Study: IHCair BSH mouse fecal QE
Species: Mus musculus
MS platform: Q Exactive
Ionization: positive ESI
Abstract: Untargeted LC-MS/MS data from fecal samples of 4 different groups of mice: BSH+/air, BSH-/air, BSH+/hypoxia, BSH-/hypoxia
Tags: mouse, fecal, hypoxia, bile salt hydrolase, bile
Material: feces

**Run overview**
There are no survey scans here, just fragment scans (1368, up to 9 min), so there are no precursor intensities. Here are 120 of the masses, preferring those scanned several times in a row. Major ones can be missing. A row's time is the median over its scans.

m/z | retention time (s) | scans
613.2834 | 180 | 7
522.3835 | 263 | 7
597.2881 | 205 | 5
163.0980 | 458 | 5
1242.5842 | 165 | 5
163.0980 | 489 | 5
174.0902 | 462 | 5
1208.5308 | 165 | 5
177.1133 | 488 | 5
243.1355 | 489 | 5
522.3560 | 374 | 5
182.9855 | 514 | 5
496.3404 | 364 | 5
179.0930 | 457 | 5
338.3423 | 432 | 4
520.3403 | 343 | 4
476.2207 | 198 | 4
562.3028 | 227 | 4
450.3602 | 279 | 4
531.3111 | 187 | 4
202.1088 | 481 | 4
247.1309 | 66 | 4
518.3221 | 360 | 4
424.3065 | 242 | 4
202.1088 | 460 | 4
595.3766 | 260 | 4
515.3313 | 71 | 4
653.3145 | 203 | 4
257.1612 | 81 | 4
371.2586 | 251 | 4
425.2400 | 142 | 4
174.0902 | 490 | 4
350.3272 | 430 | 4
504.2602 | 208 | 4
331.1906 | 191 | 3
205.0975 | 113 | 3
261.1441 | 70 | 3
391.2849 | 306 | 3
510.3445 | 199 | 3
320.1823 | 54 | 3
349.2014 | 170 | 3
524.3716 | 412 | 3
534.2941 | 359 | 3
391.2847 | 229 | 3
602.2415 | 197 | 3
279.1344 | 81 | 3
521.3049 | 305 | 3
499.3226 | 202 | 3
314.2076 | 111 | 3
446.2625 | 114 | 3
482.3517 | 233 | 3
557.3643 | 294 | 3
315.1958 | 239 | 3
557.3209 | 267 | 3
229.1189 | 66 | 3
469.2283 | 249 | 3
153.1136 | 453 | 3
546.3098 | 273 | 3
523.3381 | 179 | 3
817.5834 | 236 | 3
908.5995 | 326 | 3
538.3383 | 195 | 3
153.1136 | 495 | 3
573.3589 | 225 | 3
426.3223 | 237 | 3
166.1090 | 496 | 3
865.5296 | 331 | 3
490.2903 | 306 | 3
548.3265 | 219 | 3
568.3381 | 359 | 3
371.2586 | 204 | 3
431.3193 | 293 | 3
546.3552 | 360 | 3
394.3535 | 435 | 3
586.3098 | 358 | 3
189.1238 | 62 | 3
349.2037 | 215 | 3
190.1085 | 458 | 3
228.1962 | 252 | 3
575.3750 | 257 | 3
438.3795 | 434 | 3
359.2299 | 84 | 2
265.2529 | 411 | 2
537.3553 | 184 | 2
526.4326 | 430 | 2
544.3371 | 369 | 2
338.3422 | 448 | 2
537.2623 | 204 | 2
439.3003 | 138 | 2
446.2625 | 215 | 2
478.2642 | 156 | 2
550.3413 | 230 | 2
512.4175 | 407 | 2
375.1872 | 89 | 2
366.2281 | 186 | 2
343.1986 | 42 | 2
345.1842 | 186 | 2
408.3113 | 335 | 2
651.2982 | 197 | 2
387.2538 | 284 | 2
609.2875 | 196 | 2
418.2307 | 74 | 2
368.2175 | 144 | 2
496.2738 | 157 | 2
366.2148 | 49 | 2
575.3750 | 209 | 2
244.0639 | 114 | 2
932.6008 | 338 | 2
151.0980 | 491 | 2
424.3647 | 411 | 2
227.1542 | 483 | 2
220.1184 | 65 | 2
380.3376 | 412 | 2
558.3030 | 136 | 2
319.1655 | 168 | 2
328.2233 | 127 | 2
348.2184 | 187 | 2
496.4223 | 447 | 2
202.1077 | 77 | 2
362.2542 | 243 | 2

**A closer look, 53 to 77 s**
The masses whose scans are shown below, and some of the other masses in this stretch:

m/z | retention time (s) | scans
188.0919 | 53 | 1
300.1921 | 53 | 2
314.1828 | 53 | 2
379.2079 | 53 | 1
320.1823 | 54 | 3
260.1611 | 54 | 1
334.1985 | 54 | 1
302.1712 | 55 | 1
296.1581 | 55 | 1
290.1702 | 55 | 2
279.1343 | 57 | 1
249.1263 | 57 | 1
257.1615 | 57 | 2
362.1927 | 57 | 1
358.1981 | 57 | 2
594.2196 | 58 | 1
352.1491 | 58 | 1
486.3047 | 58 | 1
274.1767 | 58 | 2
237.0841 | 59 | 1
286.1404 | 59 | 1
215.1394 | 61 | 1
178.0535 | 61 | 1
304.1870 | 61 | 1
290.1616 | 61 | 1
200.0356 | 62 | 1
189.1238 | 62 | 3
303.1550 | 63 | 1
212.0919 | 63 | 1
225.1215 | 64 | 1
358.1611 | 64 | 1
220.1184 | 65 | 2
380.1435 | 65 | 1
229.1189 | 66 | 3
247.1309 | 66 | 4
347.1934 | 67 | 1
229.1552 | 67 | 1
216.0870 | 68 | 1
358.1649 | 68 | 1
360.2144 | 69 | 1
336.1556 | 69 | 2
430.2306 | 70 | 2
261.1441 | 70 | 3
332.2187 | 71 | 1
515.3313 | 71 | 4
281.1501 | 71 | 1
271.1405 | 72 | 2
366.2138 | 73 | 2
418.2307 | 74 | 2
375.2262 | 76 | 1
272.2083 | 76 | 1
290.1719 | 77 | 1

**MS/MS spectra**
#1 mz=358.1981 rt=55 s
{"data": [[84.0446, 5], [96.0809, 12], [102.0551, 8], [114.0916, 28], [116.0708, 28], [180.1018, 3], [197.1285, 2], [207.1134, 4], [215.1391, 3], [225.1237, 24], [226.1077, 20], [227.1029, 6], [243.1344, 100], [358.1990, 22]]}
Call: Ion C16H28N3O6+, likely [M+H]+ of C16H27N3O6; structure open.
Ranked candidates for C16H27N3O6 [M+H]+:
NCCCCCC(=O)NC(CCC(=O)O)C(=O)N1CCCC1C(=O)O (in silico) (17%)
something else (83%)
Peak formulas, by exact mass:
m/z 358.1990 precursor
m/z 243.1344 C11H19N2O4+
m/z 227.1029 C10H15N2O4+
m/z 226.1077 C11H16NO4+
m/z 225.1237 C11H17N2O3+
m/z 116.0708 C5H10NO2+
m/z 114.0916 C6H12NO+
m/z 102.0551 C4H8NO2+
m/z 96.0809 C6H10N+
m/z 84.0446 C4H6NO+

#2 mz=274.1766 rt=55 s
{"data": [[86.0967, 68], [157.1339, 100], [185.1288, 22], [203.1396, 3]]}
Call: Ion C12H24N3O4+, likely [M+H]+ of C12H23N3O4; structure open. Class: Polypeptides.
Ranked candidates for C12H23N3O4 [M+H]+:
Ile-Ala-Ala, CCC(C)C(N)C(=O)NC(C)C(=O)NC(C)C(=O)O (13%)
Leu-Ala-Ala, CC(C)CC(N)C(=O)NC(C)C(=O)NC(C)C(=O)O (7%)
Ala-Ile-Ala, CCC(C)C(NC(=O)C(C)N)C(=O)NC(C)C(=O)O (5%)
Ala-Leu-Ala, CC(C)CC(NC(=O)C(C)N)C(=O)NC(C)C(=O)O (3%)
something else (72%)
Peak formulas, by exact mass:
m/z 185.1288 C9H17N2O2+ (loss of C3H7NO2)
m/z 157.1339 C8H17N2O+
m/z 86.0967 C5H12N+

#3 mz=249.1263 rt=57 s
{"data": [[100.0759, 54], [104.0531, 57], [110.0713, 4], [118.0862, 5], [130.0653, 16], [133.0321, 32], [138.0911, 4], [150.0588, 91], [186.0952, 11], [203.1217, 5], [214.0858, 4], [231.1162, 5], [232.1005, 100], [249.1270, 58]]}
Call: Ion C10H21N2O3S+, likely [M+H]+ of C10H20N2O3S; structure open.
Ranked candidates for C10H20N2O3S [M+H]+:
2-(5-aminopentanoylamino)-4-methylsulfanylbutanoic acid, CSCCC(NC(=O)CCCCN)C(=O)O (43%)
something else (57%)
Peak formulas, by exact mass:
m/z 249.1270 precursor
m/z 232.1005 C10H18NO3S+ (loss of NH3)
m/z 231.1162 C10H19N2O2S+ (loss of H2O)
m/z 203.1217 C9H19N2OS+ (loss of CH2O2)
m/z 186.0952 C9H16NOS+ (loss of CH5NO2)
m/z 150.0588 C5H12NO2S+ (loss of C5H9NO)
m/z 133.0321 C5H9O2S+
m/z 130.0653 C9H8N+
m/z 118.0862 C5H12NO2+
m/z 104.0531 C4H10NS+
m/z 100.0759 C5H10NO+

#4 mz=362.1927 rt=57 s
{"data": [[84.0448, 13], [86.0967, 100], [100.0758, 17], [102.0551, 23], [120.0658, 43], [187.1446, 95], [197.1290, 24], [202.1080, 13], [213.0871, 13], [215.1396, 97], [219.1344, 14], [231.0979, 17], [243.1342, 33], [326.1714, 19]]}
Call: Ion C15H28N3O7+, likely [M+H]+ of C15H27N3O7; structure open. Class: Polypeptides.
Ranked candidates for C15H27N3O7 [M+H]+:
Leu-Thr-Glu, CC(C)CC(N)C(=O)NC(C(=O)NC(CCC(=O)O)C(=O)O)C(C)O (12%)
Ile-Thr-Glu, CCC(C)C(N)C(=O)NC(C(=O)NC(CCC(=O)O)C(=O)O)C(C)O (9%)
something else (79%)
Peak formulas, by exact mass:
m/z 326.1714 C15H24N3O5+ (loss of 2 H2O)
m/z 243.1342 C11H19N2O4+
m/z 231.0979 C9H15N2O5+
m/z 219.1344 C9H19N2O4+
m/z 215.1396 C10H19N2O3+
m/z 213.0871 C9H13N2O4+
m/z 202.1080 C9H16NO4+
m/z 197.1290 C10H17N2O2+
m/z 187.1446 C9H19N2O2+
m/z 120.0658 C4H10NO3+
m/z 102.0551 C4H8NO2+
m/z 100.0758 C5H10NO+
m/z 86.0967 C5H12N+
m/z 84.0448 C4H6NO+

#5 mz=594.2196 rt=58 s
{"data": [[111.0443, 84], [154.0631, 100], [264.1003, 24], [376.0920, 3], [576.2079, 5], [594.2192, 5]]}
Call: Tentative formulas, best first: C28H36NO13+ 0.83. If C28H36NO13+: fragment formulas: 576.2079 C28H34NO12+, 111.0443 C6H7O2+. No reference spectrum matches.

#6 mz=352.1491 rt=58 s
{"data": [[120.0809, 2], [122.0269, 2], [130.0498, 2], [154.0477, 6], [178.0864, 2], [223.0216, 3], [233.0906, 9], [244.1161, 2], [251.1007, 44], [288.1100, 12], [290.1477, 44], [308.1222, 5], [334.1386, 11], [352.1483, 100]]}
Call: Tentative composition C14H23N3NaO6+.
Peak formulas, by exact mass:
m/z 352.1483 precursor
m/z 334.1386 C14H21N3NaO5+ (loss of H2O)
m/z 308.1222 C12H19N3NaO5+ (loss of C2H4O)
m/z 290.1477 C13H21N3NaO3+ (loss of CH2O3)
m/z 251.1007 C10H16N2NaO4+
m/z 233.0906 C10H14N2NaO3+
m/z 223.0216 C8H8NaO6+
m/z 178.0864 C10H12NO2+
m/z 154.0477 C5H9NNaO3+
m/z 120.0809 C8H10N+

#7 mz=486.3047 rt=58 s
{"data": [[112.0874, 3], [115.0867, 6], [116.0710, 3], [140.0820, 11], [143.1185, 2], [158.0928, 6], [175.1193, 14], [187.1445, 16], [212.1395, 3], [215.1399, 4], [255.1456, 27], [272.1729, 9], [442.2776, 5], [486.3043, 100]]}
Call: Ion C21H40N7O6+, likely [M+H]+ of C21H39N7O6; structure open.
Peak formulas, by exact mass:
m/z 486.3043 precursor
m/z 442.2776 C19H36N7O5+ (loss of C2H4O)
m/z 272.1729 C11H22N5O3+
m/z 255.1456 C11H19N4O3+
m/z 215.1399 C10H19N2O3+
m/z 212.1395 C10H18N3O2+
m/z 187.1445 C9H19N2O2+
m/z 175.1193 C6H15N4O2+
m/z 158.0928 C6H12N3O2+
m/z 143.1185 C7H15N2O+
m/z 140.0820 C6H10N3O+
m/z 116.0710 C5H10NO2+
m/z 115.0867 C5H11N2O+
m/z 112.0874 C5H10N3+

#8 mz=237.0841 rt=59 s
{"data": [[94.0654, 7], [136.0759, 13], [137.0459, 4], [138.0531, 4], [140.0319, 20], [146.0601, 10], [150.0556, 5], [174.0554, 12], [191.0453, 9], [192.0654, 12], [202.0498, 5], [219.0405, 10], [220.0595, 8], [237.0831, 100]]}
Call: Fragments with one fitting formula: 136.0759 C8H10NO+, 94.0654 C6H8N+. Commonly read as 136.0759 (tyrosine immonium), though other structures fit. No formula scored well. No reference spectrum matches.

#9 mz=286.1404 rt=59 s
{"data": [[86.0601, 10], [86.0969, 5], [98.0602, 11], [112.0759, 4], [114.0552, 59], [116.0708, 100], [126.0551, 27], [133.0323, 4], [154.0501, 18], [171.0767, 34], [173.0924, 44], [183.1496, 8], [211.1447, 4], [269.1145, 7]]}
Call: Ion C12H20N3O5+, likely [M+H]+ of C12H19N3O5; structure open.
Peak formulas, by exact mass:
m/z 269.1145 C12H17N2O5+ (loss of NH3)
m/z 183.1496 C10H19N2O+
m/z 173.0924 C7H13N2O3+
m/z 171.0767 C7H11N2O3+
m/z 154.0501 C7H8NO3+
m/z 126.0551 C6H8NO2+
m/z 116.0708 C5H10NO2+
m/z 114.0552 C5H8NO2+
m/z 98.0602 C5H8NO+
m/z 86.0969 C5H12N+
m/z 86.0601 C4H8NO+

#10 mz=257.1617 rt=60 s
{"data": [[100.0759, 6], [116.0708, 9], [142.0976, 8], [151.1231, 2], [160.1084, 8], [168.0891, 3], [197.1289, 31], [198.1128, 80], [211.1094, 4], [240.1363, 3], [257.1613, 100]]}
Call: Ion C11H21N4O3+, likely [M+H]+ of C11H20N4O3; structure open.
Ranked candidates for C11H20N4O3 [M+H]+:
N=C(N)NCCCCC(=O)N1CCCC1C(=O)O (in silico) (20%)
something else (80%)
Peak formulas, by exact mass:
m/z 257.1613 precursor
m/z 198.1128 C10H16NO3+ (loss of CH5N3)
m/z 197.1289 C10H17N2O2+ (loss of CH4N2O)
m/z 160.1084 C6H14N3O2+ (loss of C5H7NO)
m/z 142.0976 C6H12N3O+
m/z 116.0708 C5H10NO2+
m/z 100.0759 C5H10NO+

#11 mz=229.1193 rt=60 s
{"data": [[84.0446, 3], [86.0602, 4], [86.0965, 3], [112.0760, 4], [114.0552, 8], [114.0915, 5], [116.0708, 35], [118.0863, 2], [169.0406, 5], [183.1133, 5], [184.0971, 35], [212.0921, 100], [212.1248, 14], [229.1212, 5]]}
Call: Ion C10H17N2O4+, likely [M+H]+ of C10H16N2O4; structure open.
Ranked candidates for C10H16N2O4 [M+H]+:
NC(=O)CCCC(=O)N1CCCC1C(=O)O (in silico) (21%)
something else (79%)
Peak formulas, by exact mass:
m/z 229.1212 precursor
m/z 212.0921 C10H14NO4+ (loss of NH3)
m/z 184.0971 C9H14NO3+ (loss of CH3NO)
m/z 183.1133 C9H15N2O2+ (loss of CH2O2)
m/z 116.0708 C5H10NO2+
m/z 114.0915 C6H12NO+
m/z 114.0552 C5H8NO2+
m/z 112.0760 C6H10NO+
m/z 86.0602 C4H8NO+

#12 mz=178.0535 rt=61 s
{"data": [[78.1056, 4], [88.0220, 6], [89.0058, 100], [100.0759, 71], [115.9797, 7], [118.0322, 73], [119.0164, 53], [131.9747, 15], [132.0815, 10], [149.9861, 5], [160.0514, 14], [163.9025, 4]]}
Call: Ion C6H12NO3S+, likely [M+H]+ of C6H11NO3S; structure open.
Ranked candidates for C6H11NO3S [M+H]+:
3-(acetamidomethylsulfanyl)propanoic acid, CC(=O)NCSCCC(=O)O (14%)
something else (86%)
Peak formulas, by exact mass:
m/z 119.0164 C4H7O2S+ (loss of C2H5NO)
m/z 118.0322 C4H8NOS+ (loss of C2H4O2)
m/z 115.9797 C3H2NO2S+
m/z 100.0759 C5H10NO+ (loss of CH2O2S)
m/z 89.0058 C3H5OS+ (loss of C3H7NO2)
m/z 88.0220 C3H6NS+ (loss of C3H6O3)

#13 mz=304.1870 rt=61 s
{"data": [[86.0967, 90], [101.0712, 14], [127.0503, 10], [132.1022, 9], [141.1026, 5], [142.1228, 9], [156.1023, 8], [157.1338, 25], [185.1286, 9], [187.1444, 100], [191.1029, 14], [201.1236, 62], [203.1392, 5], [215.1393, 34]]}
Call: Ion C13H26N3O5+, likely [M+H]+ of C13H25N3O5; structure open.
Ranked candidates for C13H25N3O5 [M+H]+:
Leu-Ala-Thr, CC(C)CC(N)C(=O)NC(C)C(=O)NC(C(=O)O)C(C)O (11%)
something else (89%)
Peak formulas, by exact mass:
m/z 215.1393 C10H19N2O3+ (loss of C3H7NO2)
m/z 203.1392 C9H19N2O3+
m/z 201.1236 C9H17N2O3+
m/z 191.1029 C7H15N2O4+
m/z 187.1444 C9H19N2O2+
m/z 185.1286 C9H17N2O2+
m/z 157.1338 C8H17N2O+
m/z 156.1023 C8H14NO2+
m/z 142.1228 C8H16NO+
m/z 141.1026 C7H13N2O+
m/z 132.1022 C6H14NO2+
m/z 127.0503 C5H7N2O2+
m/z 101.0712 C4H9N2O+
m/z 86.0967 C5H12N+

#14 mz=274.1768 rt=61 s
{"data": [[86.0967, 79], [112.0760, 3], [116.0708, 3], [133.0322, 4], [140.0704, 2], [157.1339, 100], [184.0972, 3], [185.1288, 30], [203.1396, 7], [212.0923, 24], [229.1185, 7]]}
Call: Ion C12H24N3O4+, likely [M+H]+ of C12H23N3O4; structure open.
Ranked candidates for C12H23N3O4 [M+H]+:
Ile-Ala-Ala, CCC(C)C(N)C(=O)NC(C)C(=O)NC(C)C(=O)O (13%)
Leu-Ala-Ala, CC(C)CC(N)C(=O)NC(C)C(=O)NC(C)C(=O)O (7%)
Ala-Ile-Ala, CCC(C)C(NC(=O)C(C)N)C(=O)NC(C)C(=O)O (5%)
Ala-Leu-Ala, CC(C)CC(NC(=O)C(C)N)C(=O)NC(C)C(=O)O (3%)
something else (72%)
Peak formulas, by exact mass:
m/z 229.1185 C10H17N2O4+ (loss of C2H7N)
m/z 203.1396 C9H19N2O3+ (loss of C3H5NO)
m/z 185.1288 C9H17N2O2+ (loss of C3H7NO2)
m/z 157.1339 C8H17N2O+
m/z 86.0967 C5H12N+

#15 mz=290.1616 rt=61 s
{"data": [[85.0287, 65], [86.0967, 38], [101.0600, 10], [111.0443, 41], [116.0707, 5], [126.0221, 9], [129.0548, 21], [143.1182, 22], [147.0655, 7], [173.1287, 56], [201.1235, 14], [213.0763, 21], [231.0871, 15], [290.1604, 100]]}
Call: Lipid: CAR 6:1;O2 (C13H23NO6, [M+H]+).
Peak formulas, by exact mass:
m/z 290.1604 precursor
m/z 231.0871 C10H15O6+ (loss of C3H9N)
m/z 213.0763 C10H13O5+
m/z 147.0655 C6H11O4+
m/z 129.0548 C6H9O3+
m/z 116.0707 C5H10NO2+
m/z 111.0443 C6H7O2+
m/z 101.0600 C5H9O2+
m/z 86.0967 C5H12N+
m/z 85.0287 C4H5O2+

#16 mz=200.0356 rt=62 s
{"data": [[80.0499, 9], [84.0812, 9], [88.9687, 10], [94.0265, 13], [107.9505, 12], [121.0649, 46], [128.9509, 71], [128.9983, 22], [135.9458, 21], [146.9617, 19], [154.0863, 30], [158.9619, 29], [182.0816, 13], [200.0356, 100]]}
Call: Appears at about the same time as scan 12, and together they fit one molecule, C6H11NO3S, as [M+H]+ there and [M+Na]+ here. That would make the ion C6H11NNaO3S+.

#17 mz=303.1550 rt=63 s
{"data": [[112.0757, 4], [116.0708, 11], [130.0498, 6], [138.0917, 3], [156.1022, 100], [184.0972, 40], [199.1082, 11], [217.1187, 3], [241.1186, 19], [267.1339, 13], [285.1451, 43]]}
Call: Ion C13H23N2O6+, likely [M+H]+ of C13H22N2O6; structure open.
Ranked candidates for C13H22N2O6 [M+H]+:
CC(O)CC(=O)N1CCCC1C(=O)NC(C(=O)O)C(C)O (in silico) (17%)
something else (83%)
Peak formulas, by exact mass:
m/z 285.1451 C13H21N2O5+ (loss of H2O)
m/z 267.1339 C13H19N2O4+ (loss of 2 H2O)
m/z 241.1186 C11H17N2O4+ (loss of C2H6O2)
m/z 199.1082 C9H15N2O3+
m/z 184.0972 C9H14NO3+
m/z 156.1022 C8H14NO2+
m/z 130.0498 C5H8NO3+
m/z 116.0708 C5H10NO2+

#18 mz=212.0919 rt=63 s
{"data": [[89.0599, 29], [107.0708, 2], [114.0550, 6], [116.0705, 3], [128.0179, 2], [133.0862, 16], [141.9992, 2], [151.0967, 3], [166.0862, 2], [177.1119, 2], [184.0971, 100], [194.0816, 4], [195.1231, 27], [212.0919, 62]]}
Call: Comes out with scan 11, and together they fit one molecule, C10H16N2O4, as [M+H]+ there and [M+H-NH3]+ here. That would make the ion C10H14NO4+.
Peak formulas, by exact mass:
m/z 212.0919 precursor
m/z 184.0971 C9H14NO3+ (loss of CO)
m/z 114.0550 C5H8NO2+ (loss of C5H6O2)
m/z 89.0599 C4H9O2+

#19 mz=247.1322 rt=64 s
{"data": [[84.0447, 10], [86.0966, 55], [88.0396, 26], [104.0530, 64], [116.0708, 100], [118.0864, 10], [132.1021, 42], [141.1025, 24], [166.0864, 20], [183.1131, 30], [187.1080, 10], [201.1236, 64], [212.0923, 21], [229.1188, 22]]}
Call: Fragments with one fitting formula: 141.1025 C7H13N2O+, 86.0966 C5H12N+, 84.0447 C4H6NO+. Commonly read as 86.0966 (leucine or isoleucine immonium), though other structures fit. No formula scored well. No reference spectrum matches.

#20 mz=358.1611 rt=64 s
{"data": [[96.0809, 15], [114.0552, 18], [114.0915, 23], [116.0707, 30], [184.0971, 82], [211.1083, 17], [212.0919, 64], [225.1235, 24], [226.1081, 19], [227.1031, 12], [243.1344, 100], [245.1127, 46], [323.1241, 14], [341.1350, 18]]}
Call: Ion C15H24N3O7+, likely [M+H]+ of C15H23N3O7; structure open.
Peak formulas, by exact mass:
m/z 341.1350 C15H21N2O7+ (loss of NH3)
m/z 323.1241 C15H19N2O6+ (loss of H2O + NH3)
m/z 245.1127 C10H17N2O5+
m/z 243.1344 C11H19N2O4+
m/z 227.1031 C10H15N2O4+
m/z 226.1081 C11H16NO4+
m/z 225.1235 C11H17N2O3+
m/z 212.0919 C10H14NO4+
m/z 211.1083 C10H15N2O3+
m/z 184.0971 C9H14NO3+
m/z 116.0707 C5H10NO2+
m/z 114.0915 C6H12NO+
m/z 114.0552 C5H8NO2+
m/z 96.0809 C6H10N+

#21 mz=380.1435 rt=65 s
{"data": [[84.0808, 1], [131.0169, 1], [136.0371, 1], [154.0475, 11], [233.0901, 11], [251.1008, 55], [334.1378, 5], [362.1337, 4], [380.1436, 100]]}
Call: Elutes with scan 20, and together they fit one molecule, C15H23N3O7, as [M+H]+ there and [M+Na]+ here. The ion is then C15H23N3NaO7+.
Peak formulas, by exact mass:
m/z 380.1436 precursor
m/z 362.1337 C15H21N3NaO6+ (loss of H2O)
m/z 334.1378 C14H21N3NaO5+ (loss of CH2O2)
m/z 251.1008 C10H16N2NaO4+
m/z 233.0901 C10H14N2NaO3+
m/z 154.0475 C5H9NNaO3+

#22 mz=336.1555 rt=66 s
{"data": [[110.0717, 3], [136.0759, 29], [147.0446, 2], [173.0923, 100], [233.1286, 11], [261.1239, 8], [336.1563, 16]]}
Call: Likely Tyr-Pro-Gly, NC(Cc1ccc(O)cc1)C(=O)N1CCCC1C(=O)NCC(=O)O or a close isomer (C16H21N3O5, [M+H]+). Class: Carboxylic acids and derivatives.
Peak formulas, by exact mass:
m/z 336.1563 precursor
m/z 261.1239 C14H17N2O3+ (loss of C2H5NO2)
m/z 233.1286 C13H17N2O2+
m/z 173.0923 C7H13N2O3+
m/z 136.0759 C8H10NO+

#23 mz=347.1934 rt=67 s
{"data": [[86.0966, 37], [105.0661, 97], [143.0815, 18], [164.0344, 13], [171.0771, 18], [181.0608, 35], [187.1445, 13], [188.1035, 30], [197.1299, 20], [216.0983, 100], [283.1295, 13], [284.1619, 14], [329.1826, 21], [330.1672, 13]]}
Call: Ion C14H27N4O6+, likely [M+H]+ of C14H26N4O6; structure open.
Peak formulas, by exact mass:
m/z 330.1672 C14H24N3O6+ (loss of NH3)
m/z 329.1826 C14H25N4O5+ (loss of H2O)
m/z 284.1619 C13H22N3O4+ (loss of CH5NO2)
m/z 283.1295 C13H19N2O5+
m/z 216.0983 C8H14N3O4+
m/z 188.1035 C7H14N3O3+
m/z 187.1445 C9H19N2O2+
m/z 181.0608 C8H9N2O3+
m/z 171.0771 C7H11N2O3+
m/z 164.0344 C8H6NO3+
m/z 143.0815 C6H11N2O2+
m/z 105.0661 C3H9N2O2+
m/z 86.0966 C5H12N+

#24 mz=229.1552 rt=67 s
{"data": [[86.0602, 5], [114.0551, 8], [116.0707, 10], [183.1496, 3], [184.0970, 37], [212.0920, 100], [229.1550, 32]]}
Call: Ion C11H21N2O3+, likely [M+H]+ of C11H20N2O3; structure open. Some main peaks are unassigned, so the spectrum may be mixed.

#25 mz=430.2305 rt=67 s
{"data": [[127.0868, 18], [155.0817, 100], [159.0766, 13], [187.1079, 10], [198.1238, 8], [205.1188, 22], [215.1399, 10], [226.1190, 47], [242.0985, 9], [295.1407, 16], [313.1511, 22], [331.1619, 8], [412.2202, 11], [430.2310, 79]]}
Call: Ion C18H32N5O7+, likely [M+H]+ of C18H31N5O7; structure open.
Ranked candidates for C18H31N5O7 [M+H]+:
CC(NC(=O)CNC(=O)C1CCCN1)C(=O)NC(CO)C(=O)NC(C(=O)O)C(C)C (in silico) (19%)
something else (81%)
Peak formulas, by exact mass:
m/z 430.2310 precursor
m/z 412.2202 C18H30N5O6+ (loss of H2O)
m/z 331.1619 C13H23N4O6+ (loss of C5H9NO)
m/z 313.1511 C13H21N4O5+
m/z 295.1407 C13H19N4O4+
m/z 242.0985 C6H16N3O7+
m/z 226.1190 C10H16N3O3+
m/z 215.1399 C10H19N2O3+
m/z 205.1188 C8H17N2O4+
m/z 198.1238 C9H16N3O2+
m/z 187.1079 C8H15N2O3+
m/z 159.0766 C6H11N2O3+
m/z 155.0817 C7H11N2O2+
m/z 127.0868 C6H11N2O+

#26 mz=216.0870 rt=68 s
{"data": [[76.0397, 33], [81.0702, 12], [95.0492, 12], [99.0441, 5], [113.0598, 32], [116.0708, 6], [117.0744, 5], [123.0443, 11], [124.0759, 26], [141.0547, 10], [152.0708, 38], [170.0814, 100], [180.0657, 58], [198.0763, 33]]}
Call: Ion C9H14NO5+, likely [M+H]+ of C9H13NO5; structure open. Class: Carboxylic acids and derivatives.
Peak formulas, by exact mass:
m/z 198.0763 C9H12NO4+ (loss of H2O)
m/z 180.0657 C9H10NO3+ (loss of 2 H2O)
m/z 170.0814 C8H12NO3+ (loss of CH2O2)
m/z 152.0708 C8H10NO2+ (loss of CH2O2 + H2O)
m/z 141.0547 C7H9O3+ (loss of C2H5NO2)
m/z 124.0759 C7H10NO+ (loss of C2H4O4)
m/z 123.0443 C7H7O2+ (loss of C2H7NO3)
m/z 116.0708 C5H10NO2+
m/z 113.0598 C6H9O2+
m/z 99.0441 C5H7O2+
m/z 95.0492 C6H7O+
m/z 81.0702 C6H9+
m/z 76.0397 C2H6NO2+

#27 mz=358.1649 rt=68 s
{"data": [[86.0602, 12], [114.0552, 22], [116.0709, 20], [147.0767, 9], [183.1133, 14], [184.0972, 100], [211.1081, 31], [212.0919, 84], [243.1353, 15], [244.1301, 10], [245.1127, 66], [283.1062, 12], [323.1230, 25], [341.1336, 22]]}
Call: Tentative composition C20H24NO5+.
Peak formulas, by exact mass:
m/z 212.0919 C10H14NO4+
m/z 184.0972 C9H14NO3+
m/z 116.0709 C5H10NO2+
m/z 114.0552 C5H8NO2+
m/z 86.0602 C4H8NO+

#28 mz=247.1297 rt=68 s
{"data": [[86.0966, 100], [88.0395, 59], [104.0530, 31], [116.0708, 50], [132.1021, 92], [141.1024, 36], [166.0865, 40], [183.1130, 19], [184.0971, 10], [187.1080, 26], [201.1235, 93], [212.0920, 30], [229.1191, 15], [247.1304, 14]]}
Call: Level 3: C10H18N2O5 | [M+H]+ | aspartylleucine or isomer | CC(C)CC(NC(=O)C(N)CC(=O)O)C(=O)O.
Peak formulas, by exact mass:
m/z 247.1304 precursor
m/z 229.1191 C10H17N2O4+ (loss of H2O)
m/z 212.0920 C10H14NO4+ (loss of H2O + NH3)
m/z 201.1235 C9H17N2O3+ (loss of CH2O2)
m/z 187.1080 C8H15N2O3+ (loss of C2H4O2)
m/z 184.0971 C9H14NO3+ (loss of CH5NO2)
m/z 183.1130 C9H15N2O2+ (loss of CH2O2 + H2O)
m/z 166.0865 C9H12NO2+
m/z 141.1024 C7H13N2O+
m/z 132.1021 C6H14NO2+
m/z 116.0708 C5H10NO2+
m/z 88.0395 C3H6NO2+
m/z 86.0966 C5H12N+

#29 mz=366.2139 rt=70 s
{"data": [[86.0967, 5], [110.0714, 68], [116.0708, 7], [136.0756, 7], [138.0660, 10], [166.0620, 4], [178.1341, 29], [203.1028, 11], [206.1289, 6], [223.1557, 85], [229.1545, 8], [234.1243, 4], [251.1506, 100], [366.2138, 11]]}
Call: Ion C17H28N5O4+, likely [M+H]+ of C17H27N5O4; structure open.
Ranked candidates for C17H27N5O4 [M+H]+:
CCC(C)C(NC(=O)C(N)Cc1cnc[nH]1)C(=O)N1CCCC1C(=O)O (17%)
CC(C)CC(NC(=O)C(N)Cc1cnc[nH]1)C(=O)N1CCCC1C(=O)O (16%)
something else (67%)
Peak formulas, by exact mass:
m/z 366.2138 precursor
m/z 251.1506 C12H19N4O2+
m/z 234.1243 C12H16N3O2+
m/z 229.1545 C11H21N2O3+
m/z 223.1557 C11H19N4O+
m/z 206.1289 C11H16N3O+
m/z 203.1028 C8H15N2O4+
m/z 178.1341 C10H16N3+
m/z 138.0660 C6H8N3O+
m/z 136.0756 C8H10NO+
m/z 116.0708 C5H10NO2+
m/z 110.0714 C5H8N3+
m/z 86.0967 C5H12N+

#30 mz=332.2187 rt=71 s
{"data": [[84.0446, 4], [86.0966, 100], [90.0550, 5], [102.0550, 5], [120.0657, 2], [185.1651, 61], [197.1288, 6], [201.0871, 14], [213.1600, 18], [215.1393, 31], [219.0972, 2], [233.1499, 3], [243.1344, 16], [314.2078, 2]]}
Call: Tentatively Leu-Val-Thr, CC(C)CC(N)C(=O)NC(C(=O)NC(C(=O)O)C(C)O)C(C)C or a related isomer (C15H29N3O5, [M+H]+).
Ranked candidates for C15H29N3O5 [M+H]+:
Leu-Val-Thr, CC(C)CC(N)C(=O)NC(C(=O)NC(C(=O)O)C(C)O)C(C)C (9%)
Val-Leu-Thr, CC(C)CC(NC(=O)C(N)C(C)C)C(=O)NC(C(=O)O)C(C)O (5%)
Ile-Val-Thr, CCC(C)C(N)C(=O)NC(C(=O)NC(C(=O)O)C(C)O)C(C)C (4%)
something else (82%)
Peak formulas, by exact mass:
m/z 243.1344 C11H19N2O4+ (loss of C4H11NO)
m/z 215.1393 C10H19N2O3+
m/z 213.1600 C11H21N2O2+
m/z 201.0871 C8H13N2O4+
m/z 197.1288 C10H17N2O2+
m/z 185.1651 C10H21N2O+
m/z 102.0550 C4H8NO2+
m/z 90.0550 C3H8NO2+
m/z 86.0966 C5H12N+

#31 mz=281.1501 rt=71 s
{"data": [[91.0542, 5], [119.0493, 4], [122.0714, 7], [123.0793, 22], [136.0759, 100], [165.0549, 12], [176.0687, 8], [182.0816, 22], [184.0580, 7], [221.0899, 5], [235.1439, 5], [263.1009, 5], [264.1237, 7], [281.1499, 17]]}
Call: Ion C14H21N2O4+, likely [M+H]+ of C14H20N2O4; structure open.
Ranked candidates for C14H20N2O4 [M+H]+:
2-(5-aminopentanoylamino)-3-(4-hydroxyphenyl)propanoic acid, NCCCCC(=O)NC(Cc1ccc(O)cc1)C(=O)O (7%)
Val-Tyr, CC(C)C(N)C(=O)NC(Cc1ccc(O)cc1)C(=O)O (6%)
something else (87%)
Peak formulas, by exact mass:
m/z 281.1499 precursor
m/z 264.1237 C14H18NO4+ (loss of NH3)
m/z 235.1439 C13H19N2O2+ (loss of CH2O2)
m/z 182.0816 C9H12NO3+ (loss of C5H9NO)
m/z 165.0549 C9H9O3+
m/z 136.0759 C8H10NO+
m/z 119.0493 C8H7O+
m/z 91.0542 C7H7+

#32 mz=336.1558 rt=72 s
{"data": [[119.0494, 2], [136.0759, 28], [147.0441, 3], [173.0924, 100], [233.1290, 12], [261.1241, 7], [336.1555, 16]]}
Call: Likely Tyr-Pro-Gly, NC(Cc1ccc(O)cc1)C(=O)N1CCCC1C(=O)NCC(=O)O or a close isomer (C16H21N3O5, [M+H]+).
Peak formulas, by exact mass:
m/z 336.1555 precursor
m/z 261.1241 C14H17N2O3+ (loss of C2H5NO2)
m/z 233.1290 C13H17N2O2+
m/z 173.0924 C7H13N2O3+
m/z 136.0759 C8H10NO+

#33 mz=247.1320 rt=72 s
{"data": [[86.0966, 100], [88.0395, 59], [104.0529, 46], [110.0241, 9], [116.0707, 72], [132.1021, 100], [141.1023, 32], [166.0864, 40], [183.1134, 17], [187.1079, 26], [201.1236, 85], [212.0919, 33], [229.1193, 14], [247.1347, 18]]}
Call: Tentatively aspartylleucine, CC(C)CC(NC(=O)C(N)CC(=O)O)C(=O)O or a related isomer (C10H18N2O5, [M+H]+). Class: Carboxylic acids and derivatives.
Peak formulas, by exact mass:
m/z 229.1193 C10H17N2O4+ (loss of H2O)
m/z 212.0919 C10H14NO4+ (loss of H2O + NH3)
m/z 201.1236 C9H17N2O3+ (loss of CH2O2)
m/z 187.1079 C8H15N2O3+ (loss of C2H4O2)
m/z 183.1134 C9H15N2O2+ (loss of CH2O2 + H2O)
m/z 166.0864 C9H12NO2+
m/z 141.1023 C7H13N2O+
m/z 132.1021 C6H14NO2+
m/z 116.0707 C5H10NO2+
m/z 110.0241 C5H4NO2+
m/z 88.0395 C3H6NO2+
m/z 86.0966 C5H12N+

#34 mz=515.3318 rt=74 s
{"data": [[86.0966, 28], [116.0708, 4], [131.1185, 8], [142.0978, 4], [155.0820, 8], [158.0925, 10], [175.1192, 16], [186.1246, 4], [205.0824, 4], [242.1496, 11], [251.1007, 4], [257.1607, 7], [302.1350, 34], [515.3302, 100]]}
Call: Ion C22H43N8O6+, likely [M+H]+ of C22H42N8O6; structure open.
Ranked candidates for C22H42N8O6 [M+H]+:
CC(C)CC(N)C(=O)NC(CCC(N)=O)C(=O)NC(C(=O)NC(CCCNC(=N)N)C(=O)O)C(C)C (in silico) (8%)
CCC(C)C(N)C(=O)NC(CCC(N)=O)C(=O)NC(C(=O)NC(CCCNC(=N)N)C(=O)O)C(C)C (in silico) (3%)
something else (89%)
Peak formulas, by exact mass:
m/z 515.3302 precursor
m/z 302.1350 C12H20N3O6+
m/z 257.1607 C11H21N4O3+
m/z 251.1007 C8H11N8O2+
m/z 242.1496 C11H20N3O3+
m/z 205.0824 C7H13N2O5+
m/z 186.1246 C8H16N3O2+
m/z 175.1192 C6H15N4O2+
m/z 158.0925 C6H12N3O2+
m/z 155.0820 C7H11N2O2+
m/z 142.0978 C6H12N3O+
m/z 131.1185 C6H15N2O+
m/z 116.0708 C5H10NO2+
m/z 86.0966 C5H12N+

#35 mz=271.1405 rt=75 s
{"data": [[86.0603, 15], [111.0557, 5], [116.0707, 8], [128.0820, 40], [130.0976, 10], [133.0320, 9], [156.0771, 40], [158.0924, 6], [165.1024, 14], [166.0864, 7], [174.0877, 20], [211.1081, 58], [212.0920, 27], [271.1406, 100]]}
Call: Ion C11H19N4O4+, likely [M+H]+ of C11H18N4O4; structure open. Class: Carboxylic acids and derivatives.
Ranked candidates for C11H18N4O4 [M+H]+:
N=C(N)NCCCC(=O)C(=O)N1CCCC1C(=O)O (in silico) (19%)
something else (81%)
Peak formulas, by exact mass:
m/z 271.1406 precursor
m/z 212.0920 C10H14NO4+ (loss of CH5N3)
m/z 211.1081 C10H15N2O3+ (loss of CH4N2O)
m/z 174.0877 C6H12N3O3+ (loss of C5H7NO)
m/z 166.0864 C9H12NO2+
m/z 165.1024 C9H13N2O+
m/z 158.0924 C6H12N3O2+
m/z 156.0771 C6H10N3O2+
m/z 130.0976 C5H12N3O+
m/z 128.0820 C5H10N3O+
m/z 116.0707 C5H10NO2+
m/z 111.0557 C5H7N2O+
m/z 86.0603 C4H8NO+

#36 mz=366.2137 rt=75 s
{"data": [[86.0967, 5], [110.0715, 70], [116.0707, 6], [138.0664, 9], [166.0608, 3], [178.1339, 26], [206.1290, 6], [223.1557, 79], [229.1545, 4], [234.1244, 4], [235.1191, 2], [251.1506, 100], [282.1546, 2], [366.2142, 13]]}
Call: Tentatively CC(C)CC(NC(=O)C(N)Cc1cnc[nH]1)C(=O)N1CCCC1C(=O)O or a related isomer (C17H27N5O4, [M+H]+).
Ranked candidates for C17H27N5O4 [M+H]+:
CC(C)CC(NC(=O)C(N)Cc1cnc[nH]1)C(=O)N1CCCC1C(=O)O (26%)
CCC(C)C(NC(=O)C(N)Cc1cnc[nH]1)C(=O)N1CCCC1C(=O)O (16%)
something else (58%)
Peak formulas, by exact mass:
m/z 366.2142 precursor
m/z 251.1506 C12H19N4O2+
m/z 229.1545 C11H21N2O3+
m/z 223.1557 C11H19N4O+
m/z 206.1290 C11H16N3O+
m/z 178.1339 C10H16N3+
m/z 138.0664 C6H8N3O+
m/z 116.0707 C5H10NO2+
m/z 110.0715 C5H8N3+
m/z 86.0967 C5H12N+

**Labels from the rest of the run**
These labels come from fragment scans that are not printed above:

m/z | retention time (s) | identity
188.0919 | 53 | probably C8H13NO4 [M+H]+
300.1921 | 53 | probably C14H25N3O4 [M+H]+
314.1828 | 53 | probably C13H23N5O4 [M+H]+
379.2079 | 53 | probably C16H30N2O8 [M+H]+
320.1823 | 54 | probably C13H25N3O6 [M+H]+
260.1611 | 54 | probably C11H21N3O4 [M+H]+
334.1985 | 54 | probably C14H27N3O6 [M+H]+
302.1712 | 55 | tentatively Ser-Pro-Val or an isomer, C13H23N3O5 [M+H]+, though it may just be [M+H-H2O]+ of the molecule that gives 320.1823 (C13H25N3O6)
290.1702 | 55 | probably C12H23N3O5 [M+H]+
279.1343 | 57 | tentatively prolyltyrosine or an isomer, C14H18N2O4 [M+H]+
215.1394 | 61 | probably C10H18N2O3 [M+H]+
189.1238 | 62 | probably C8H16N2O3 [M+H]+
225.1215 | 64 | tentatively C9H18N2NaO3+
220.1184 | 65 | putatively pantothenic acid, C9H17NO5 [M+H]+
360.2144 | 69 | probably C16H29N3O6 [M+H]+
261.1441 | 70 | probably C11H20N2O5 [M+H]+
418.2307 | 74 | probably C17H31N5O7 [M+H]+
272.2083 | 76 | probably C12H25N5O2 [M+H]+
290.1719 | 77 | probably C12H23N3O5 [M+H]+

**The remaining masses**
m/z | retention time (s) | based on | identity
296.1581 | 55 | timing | probably [M+Na]+ of the molecule that gives 274.1767 (C12H23N3O4)
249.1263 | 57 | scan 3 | probably C10H20N2O3S [M+H]+
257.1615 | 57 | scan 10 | probably C11H20N4O3 [M+H]+
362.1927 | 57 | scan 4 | probably C15H27N3O7 [M+H]+
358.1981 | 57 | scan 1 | probably C16H27N3O6 [M+H]+
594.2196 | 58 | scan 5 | unlabelled
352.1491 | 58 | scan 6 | tentatively C14H23N3NaO6+
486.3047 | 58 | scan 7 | probably C21H39N7O6 [M+H]+
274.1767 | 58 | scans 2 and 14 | probably C12H23N3O4 [M+H]+
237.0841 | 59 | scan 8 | unlabelled
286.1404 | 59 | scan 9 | probably C12H19N3O5 [M+H]+
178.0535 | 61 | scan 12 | probably C6H11NO3S [M+H]+
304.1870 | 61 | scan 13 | probably C13H25N3O5 [M+H]+
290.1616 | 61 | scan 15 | CAR 6:1;O2, C13H23NO6 [M+H]+
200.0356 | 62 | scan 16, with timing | probably [M+Na]+ of the molecule that gives 178.0535 (C6H11NO3S)
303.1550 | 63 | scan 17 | probably C13H22N2O6 [M+H]+
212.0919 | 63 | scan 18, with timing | probably [M+H-NH3]+ of the molecule that gives 229.1189 (C10H16N2O4)
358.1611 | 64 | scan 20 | probably C15H23N3O7 [M+H]+
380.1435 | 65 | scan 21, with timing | probably [M+Na]+ of the molecule that gives 358.1611 (C15H23N3O7)
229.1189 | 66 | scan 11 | probably C10H16N2O4 [M+H]+
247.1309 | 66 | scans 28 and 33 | tentatively aspartylleucine or an isomer, C10H18N2O5 [M+H]+
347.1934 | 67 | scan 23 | probably C14H26N4O6 [M+H]+
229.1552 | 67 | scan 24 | probably C11H20N2O3 [M+H]+ (the spectrum may be mixed)
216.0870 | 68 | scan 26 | probably C9H13NO5 [M+H]+
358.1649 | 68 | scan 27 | tentatively C20H24NO5+
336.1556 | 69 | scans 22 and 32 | likely Tyr-Pro-Gly or an isomer, C16H21N3O5 [M+H]+
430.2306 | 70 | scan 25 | probably C18H31N5O7 [M+H]+
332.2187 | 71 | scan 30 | tentatively Leu-Val-Thr or an isomer, C15H29N3O5 [M+H]+
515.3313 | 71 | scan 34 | probably C22H42N8O6 [M+H]+
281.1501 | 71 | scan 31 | probably C14H20N2O4 [M+H]+
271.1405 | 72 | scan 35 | probably C11H18N4O4 [M+H]+
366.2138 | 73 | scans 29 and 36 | tentatively CC(C)CC(NC(=O)C(N)Cc1cnc[nH]1)C(=O)N1CCCC1C(=O)O or an isomer, C17H27N5O4 [M+H]+
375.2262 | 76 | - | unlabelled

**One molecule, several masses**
- At 58 s, 2 masses probably come from one molecule, C12H23N3O4: 274.1767 [M+H]+ and 296.1581 [M+Na]+.
- At 61 s, 2 masses probably come from one molecule, C6H11NO3S: 178.0535 [M+H]+ and 200.0356 [M+Na]+.
- At 64 s, 2 masses probably come from one molecule, C15H23N3O7: 358.1611 [M+H]+ and 380.1435 [M+Na]+.
- At 66 s, 2 masses probably come from one molecule, C10H16N2O4: 229.1189 [M+H]+ and 212.0919 [M+H-NH3]+.